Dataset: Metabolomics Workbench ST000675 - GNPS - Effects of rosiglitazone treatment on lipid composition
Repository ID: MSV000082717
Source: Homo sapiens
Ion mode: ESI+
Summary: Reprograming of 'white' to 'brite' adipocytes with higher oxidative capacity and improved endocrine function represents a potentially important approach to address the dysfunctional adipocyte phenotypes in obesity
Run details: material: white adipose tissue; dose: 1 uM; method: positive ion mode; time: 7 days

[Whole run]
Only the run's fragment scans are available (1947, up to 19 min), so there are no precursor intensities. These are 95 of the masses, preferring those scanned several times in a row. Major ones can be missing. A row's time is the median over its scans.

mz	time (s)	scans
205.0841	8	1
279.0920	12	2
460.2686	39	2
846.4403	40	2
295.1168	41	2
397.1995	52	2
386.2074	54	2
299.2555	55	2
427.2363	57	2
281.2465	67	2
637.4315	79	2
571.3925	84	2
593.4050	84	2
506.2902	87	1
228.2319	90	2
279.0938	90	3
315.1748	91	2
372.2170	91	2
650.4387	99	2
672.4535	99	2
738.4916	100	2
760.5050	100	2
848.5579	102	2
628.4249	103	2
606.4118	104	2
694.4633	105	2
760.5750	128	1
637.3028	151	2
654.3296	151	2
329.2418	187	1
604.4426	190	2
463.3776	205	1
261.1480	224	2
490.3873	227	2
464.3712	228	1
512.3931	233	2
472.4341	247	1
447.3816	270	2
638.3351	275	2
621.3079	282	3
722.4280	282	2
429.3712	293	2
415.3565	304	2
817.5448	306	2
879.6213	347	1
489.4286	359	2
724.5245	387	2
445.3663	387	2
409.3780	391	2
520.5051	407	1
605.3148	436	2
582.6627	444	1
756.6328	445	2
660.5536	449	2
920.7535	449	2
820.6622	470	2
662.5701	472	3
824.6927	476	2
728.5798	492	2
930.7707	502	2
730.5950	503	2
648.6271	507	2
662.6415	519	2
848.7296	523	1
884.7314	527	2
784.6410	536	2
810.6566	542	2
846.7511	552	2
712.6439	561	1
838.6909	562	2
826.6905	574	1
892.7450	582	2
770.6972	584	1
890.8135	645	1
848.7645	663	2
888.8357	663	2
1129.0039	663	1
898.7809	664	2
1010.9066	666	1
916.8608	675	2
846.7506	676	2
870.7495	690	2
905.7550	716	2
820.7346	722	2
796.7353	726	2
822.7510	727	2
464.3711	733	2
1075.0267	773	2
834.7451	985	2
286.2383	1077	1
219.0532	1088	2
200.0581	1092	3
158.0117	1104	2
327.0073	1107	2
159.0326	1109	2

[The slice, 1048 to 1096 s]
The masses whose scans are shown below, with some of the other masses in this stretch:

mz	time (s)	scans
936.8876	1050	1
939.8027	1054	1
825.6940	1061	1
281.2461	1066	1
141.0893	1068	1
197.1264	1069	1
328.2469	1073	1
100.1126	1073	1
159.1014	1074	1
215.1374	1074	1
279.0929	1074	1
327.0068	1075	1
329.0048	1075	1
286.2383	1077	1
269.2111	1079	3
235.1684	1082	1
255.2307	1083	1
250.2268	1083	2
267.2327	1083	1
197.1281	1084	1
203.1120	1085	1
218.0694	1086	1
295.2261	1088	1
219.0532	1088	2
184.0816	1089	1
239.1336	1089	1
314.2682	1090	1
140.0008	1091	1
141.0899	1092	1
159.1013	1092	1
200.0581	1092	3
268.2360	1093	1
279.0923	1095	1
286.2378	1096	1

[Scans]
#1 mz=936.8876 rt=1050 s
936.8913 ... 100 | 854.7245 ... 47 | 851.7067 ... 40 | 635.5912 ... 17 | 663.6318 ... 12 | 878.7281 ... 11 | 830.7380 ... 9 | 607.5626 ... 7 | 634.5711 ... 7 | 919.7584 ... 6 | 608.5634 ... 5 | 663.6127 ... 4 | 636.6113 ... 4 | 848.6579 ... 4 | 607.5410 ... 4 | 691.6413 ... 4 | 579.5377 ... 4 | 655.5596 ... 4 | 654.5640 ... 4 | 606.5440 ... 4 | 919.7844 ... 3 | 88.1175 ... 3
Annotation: The ion is C59H118NO6+.

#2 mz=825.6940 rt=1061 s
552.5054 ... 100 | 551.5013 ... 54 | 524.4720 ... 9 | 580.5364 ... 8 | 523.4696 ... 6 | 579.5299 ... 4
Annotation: Ion formula probably C53H93O6+.

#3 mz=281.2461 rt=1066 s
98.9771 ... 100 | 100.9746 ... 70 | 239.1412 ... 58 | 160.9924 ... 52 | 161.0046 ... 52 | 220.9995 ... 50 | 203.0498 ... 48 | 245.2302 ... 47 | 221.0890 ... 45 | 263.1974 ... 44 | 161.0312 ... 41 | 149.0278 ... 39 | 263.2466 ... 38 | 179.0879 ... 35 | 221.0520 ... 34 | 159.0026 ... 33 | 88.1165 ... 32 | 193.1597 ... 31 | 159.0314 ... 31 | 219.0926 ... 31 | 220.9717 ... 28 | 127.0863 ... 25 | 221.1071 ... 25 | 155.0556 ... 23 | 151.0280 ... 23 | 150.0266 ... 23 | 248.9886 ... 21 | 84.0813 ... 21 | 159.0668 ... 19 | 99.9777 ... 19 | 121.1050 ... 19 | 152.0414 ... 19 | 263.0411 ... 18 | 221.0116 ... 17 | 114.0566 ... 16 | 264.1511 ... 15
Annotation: Formula: undetermined. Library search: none.

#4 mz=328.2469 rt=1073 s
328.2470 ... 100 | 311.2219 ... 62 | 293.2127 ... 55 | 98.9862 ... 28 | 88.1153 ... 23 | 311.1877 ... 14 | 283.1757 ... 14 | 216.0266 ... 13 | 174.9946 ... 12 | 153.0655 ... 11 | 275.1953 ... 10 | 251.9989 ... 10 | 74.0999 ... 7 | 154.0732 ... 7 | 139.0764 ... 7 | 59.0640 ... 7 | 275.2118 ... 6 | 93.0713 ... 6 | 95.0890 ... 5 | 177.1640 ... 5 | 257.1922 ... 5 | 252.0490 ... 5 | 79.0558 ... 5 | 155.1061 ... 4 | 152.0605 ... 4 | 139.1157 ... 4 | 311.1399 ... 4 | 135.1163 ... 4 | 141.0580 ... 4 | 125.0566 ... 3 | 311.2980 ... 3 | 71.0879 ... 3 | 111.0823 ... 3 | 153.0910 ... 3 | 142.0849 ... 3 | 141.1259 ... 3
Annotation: Ion formula probably C18H34NO4+.

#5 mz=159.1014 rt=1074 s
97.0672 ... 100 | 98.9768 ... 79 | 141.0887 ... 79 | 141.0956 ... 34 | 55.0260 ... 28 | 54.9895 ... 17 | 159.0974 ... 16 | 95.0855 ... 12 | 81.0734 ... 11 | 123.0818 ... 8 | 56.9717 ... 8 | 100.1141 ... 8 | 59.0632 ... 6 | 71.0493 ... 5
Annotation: Ion formula probably C8H15O3+. Much of the strong signal is not assigned to this ion.

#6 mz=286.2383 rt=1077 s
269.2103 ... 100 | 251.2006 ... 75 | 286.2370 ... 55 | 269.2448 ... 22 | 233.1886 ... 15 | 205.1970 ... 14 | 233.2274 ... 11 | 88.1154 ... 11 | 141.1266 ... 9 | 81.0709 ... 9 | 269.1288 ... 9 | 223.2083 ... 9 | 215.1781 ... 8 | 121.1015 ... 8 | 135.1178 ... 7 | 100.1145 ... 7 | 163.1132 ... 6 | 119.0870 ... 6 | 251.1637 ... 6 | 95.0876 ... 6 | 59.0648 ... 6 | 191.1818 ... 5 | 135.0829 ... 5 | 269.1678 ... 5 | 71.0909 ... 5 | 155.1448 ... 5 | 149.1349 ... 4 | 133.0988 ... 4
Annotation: Ion formula probably C16H32NO3+.
Annotated peaks: 81.0709 C6H9+ | 119.0870 C9H11+ | 121.1015 C9H13+ | 135.1178 C10H15+ | 141.1266 C9H17O+ | 205.1970 C15H25+ | 215.1781 C16H23+ | 233.1886 C16H25O+ | 251.2006 C16H27O2+ | 269.2103 C16H29O3+ | 286.2370 precursor

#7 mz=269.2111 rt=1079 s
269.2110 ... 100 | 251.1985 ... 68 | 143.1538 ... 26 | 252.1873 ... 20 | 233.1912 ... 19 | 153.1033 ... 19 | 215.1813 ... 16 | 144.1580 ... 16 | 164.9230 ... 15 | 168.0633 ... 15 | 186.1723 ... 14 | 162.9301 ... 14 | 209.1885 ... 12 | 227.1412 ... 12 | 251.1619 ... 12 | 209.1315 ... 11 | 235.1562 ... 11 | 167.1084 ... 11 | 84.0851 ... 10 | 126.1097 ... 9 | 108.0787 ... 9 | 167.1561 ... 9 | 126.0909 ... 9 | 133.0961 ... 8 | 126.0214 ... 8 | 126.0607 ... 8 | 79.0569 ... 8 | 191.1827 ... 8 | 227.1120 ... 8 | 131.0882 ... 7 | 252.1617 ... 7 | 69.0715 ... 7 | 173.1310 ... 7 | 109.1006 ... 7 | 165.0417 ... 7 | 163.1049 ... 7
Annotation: Ion formula probably C16H29O3+.

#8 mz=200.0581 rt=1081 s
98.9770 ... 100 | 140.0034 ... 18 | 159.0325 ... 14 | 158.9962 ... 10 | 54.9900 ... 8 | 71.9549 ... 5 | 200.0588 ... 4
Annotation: Reads as calcium adduct ion (CaC7H14NO3+).

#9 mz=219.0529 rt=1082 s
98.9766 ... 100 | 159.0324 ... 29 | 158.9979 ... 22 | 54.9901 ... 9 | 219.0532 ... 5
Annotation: Likely metal adduct ion.

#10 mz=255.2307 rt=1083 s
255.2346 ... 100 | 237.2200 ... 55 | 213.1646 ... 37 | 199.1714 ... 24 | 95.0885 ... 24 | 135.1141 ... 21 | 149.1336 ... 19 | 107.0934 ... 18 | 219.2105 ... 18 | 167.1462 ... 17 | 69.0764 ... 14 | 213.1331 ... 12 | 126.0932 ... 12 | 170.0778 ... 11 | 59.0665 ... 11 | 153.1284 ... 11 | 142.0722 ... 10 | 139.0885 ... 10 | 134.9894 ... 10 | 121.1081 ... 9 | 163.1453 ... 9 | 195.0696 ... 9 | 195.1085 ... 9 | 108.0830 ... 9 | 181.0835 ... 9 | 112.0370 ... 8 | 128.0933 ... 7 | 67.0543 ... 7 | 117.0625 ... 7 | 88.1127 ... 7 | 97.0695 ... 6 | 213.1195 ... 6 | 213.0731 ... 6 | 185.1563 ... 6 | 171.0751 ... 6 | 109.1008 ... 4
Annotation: The ion is C16H31O2+.

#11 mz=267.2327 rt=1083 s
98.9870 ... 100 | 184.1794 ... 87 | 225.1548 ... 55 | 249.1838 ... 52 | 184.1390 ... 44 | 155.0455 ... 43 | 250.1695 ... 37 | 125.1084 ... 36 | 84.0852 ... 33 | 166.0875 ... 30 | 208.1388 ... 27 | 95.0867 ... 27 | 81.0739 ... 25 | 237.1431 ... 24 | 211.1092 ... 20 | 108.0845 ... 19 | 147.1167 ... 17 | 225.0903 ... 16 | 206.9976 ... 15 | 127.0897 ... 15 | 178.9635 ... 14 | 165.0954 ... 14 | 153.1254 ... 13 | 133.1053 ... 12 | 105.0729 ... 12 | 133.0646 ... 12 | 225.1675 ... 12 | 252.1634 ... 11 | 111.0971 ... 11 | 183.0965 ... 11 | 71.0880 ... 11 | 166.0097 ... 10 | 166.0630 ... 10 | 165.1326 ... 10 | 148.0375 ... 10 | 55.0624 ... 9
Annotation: By mass alone: 95.0867 C7H11+. Formula: undetermined. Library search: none.

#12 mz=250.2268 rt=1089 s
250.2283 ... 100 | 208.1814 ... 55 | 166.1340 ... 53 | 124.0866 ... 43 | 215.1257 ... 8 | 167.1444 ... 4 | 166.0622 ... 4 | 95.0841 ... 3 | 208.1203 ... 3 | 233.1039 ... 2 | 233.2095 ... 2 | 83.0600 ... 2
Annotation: C15H28N3+; most likely C15H27N3 as [M+H]+. No structure assigned.
Annotated peaks: 83.0600 C4H7N2+ | 124.0866 C6H10N3+ | 166.1340 C9H16N3+ | 208.1814 C12H22N3+ | 250.2283 precursor

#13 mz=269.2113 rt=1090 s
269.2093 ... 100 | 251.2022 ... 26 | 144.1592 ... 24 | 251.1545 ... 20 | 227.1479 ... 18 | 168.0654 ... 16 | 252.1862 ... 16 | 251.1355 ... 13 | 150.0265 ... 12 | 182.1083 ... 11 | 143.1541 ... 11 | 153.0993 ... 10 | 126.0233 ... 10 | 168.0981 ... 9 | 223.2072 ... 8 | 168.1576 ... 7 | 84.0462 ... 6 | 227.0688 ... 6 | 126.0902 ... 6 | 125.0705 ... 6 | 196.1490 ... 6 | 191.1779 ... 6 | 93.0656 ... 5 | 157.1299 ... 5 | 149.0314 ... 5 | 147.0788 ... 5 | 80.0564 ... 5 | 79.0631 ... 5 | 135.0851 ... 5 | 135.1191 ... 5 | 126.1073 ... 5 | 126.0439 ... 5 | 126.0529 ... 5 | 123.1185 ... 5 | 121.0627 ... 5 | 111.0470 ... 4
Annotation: Mass differences fit NH3 to 252.1862, H2O to 251.2022, CH2O2 to 223.2072. Formula: undetermined. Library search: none.

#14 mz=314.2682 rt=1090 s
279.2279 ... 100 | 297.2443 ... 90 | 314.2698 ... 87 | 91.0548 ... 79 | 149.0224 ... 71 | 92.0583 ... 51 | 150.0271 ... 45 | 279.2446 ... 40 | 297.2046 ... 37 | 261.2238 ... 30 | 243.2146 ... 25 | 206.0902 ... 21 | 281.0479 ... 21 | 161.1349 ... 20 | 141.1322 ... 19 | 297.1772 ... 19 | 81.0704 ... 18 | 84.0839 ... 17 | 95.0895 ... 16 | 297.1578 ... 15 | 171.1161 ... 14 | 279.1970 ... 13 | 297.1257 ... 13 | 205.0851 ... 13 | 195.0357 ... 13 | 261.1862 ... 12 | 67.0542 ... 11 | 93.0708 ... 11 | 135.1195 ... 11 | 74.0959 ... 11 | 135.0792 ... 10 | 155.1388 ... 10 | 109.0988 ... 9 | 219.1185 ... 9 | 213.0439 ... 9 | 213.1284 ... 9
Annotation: The ion is C18H36NO3+. This scan alone may not settle the call.

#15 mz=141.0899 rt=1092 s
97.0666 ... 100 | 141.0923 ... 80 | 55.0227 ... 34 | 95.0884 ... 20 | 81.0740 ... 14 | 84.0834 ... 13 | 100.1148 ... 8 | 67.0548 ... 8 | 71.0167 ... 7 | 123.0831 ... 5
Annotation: The ion is C8H13O2+. This scan alone may not settle the call.

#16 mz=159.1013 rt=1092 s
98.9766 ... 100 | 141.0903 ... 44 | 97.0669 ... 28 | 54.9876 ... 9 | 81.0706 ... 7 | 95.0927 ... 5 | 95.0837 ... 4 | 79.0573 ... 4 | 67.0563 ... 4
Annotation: The ion is C8H15O3+. This ion alone may not settle the call. Much of the strong signal is not assigned to this ion.

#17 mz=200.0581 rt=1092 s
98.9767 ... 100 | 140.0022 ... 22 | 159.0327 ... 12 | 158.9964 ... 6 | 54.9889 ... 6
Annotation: Reads as calcium adduct ion (CaC7H14NO3+).

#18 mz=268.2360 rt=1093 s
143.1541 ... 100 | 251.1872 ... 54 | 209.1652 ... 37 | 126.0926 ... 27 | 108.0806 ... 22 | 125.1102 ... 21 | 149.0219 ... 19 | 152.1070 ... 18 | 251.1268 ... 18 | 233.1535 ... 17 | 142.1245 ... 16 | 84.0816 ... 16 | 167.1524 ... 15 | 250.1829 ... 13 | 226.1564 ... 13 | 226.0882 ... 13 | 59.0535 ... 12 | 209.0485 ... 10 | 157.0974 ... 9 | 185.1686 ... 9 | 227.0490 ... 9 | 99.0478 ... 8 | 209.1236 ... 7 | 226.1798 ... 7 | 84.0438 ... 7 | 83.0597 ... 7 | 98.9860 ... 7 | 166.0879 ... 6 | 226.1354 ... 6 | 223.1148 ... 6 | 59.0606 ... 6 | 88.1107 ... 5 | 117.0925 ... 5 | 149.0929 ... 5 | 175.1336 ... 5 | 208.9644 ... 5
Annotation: Ion formula probably C15H30N3O+. This ion alone may not settle the call.
Annotated peaks: 59.0606 C2H7N2+ | 83.0597 C4H7N2+ | 84.0438 C4H6NO+ | 84.0816 C5H10N+ | 108.0806 C7H10N+ | 126.0926 C7H12NO+ | 143.1541 C8H19N2+ | 152.1070 C9H14NO+ | 209.1652 C12H21N2O+

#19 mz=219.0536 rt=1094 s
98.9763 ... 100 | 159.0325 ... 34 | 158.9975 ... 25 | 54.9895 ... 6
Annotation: Likely metal adduct ion.

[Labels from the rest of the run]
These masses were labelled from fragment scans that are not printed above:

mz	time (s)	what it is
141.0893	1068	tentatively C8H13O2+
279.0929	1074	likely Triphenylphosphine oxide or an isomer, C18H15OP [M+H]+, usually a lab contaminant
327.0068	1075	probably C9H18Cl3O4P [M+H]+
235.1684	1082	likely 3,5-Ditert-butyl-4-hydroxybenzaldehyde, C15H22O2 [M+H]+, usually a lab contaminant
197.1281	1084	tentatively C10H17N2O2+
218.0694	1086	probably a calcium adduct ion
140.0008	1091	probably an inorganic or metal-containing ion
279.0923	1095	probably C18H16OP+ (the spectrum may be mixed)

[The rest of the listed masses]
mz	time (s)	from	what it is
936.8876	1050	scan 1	probably C59H118NO6+
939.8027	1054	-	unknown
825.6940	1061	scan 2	tentatively C53H93O6+
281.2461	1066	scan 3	unknown
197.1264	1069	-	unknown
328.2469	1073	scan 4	tentatively C18H34NO4+
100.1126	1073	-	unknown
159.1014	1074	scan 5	tentatively C8H15O3+ (the spectrum may be mixed)
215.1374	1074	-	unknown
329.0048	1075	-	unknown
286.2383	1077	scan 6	tentatively C16H32NO3+
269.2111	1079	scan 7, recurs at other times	tentatively C16H29O3+ (perhaps background, or a peak's tail)
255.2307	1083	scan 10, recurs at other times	probably C16H31O2+ (perhaps background, or a peak's tail)
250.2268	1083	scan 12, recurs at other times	probably C15H27N3 [M+H]+ (perhaps background, or a peak's tail)
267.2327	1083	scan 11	unknown
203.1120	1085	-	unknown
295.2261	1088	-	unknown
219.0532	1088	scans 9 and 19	probably a metal adduct ion
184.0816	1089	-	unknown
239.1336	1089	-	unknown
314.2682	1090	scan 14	probably C18H36NO3+
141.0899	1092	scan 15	probably C8H13O2+
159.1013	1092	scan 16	probably C8H15O3+ (the spectrum may be mixed)
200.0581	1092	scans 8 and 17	probably a calcium adduct ion
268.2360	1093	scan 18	tentatively C15H30N3O+
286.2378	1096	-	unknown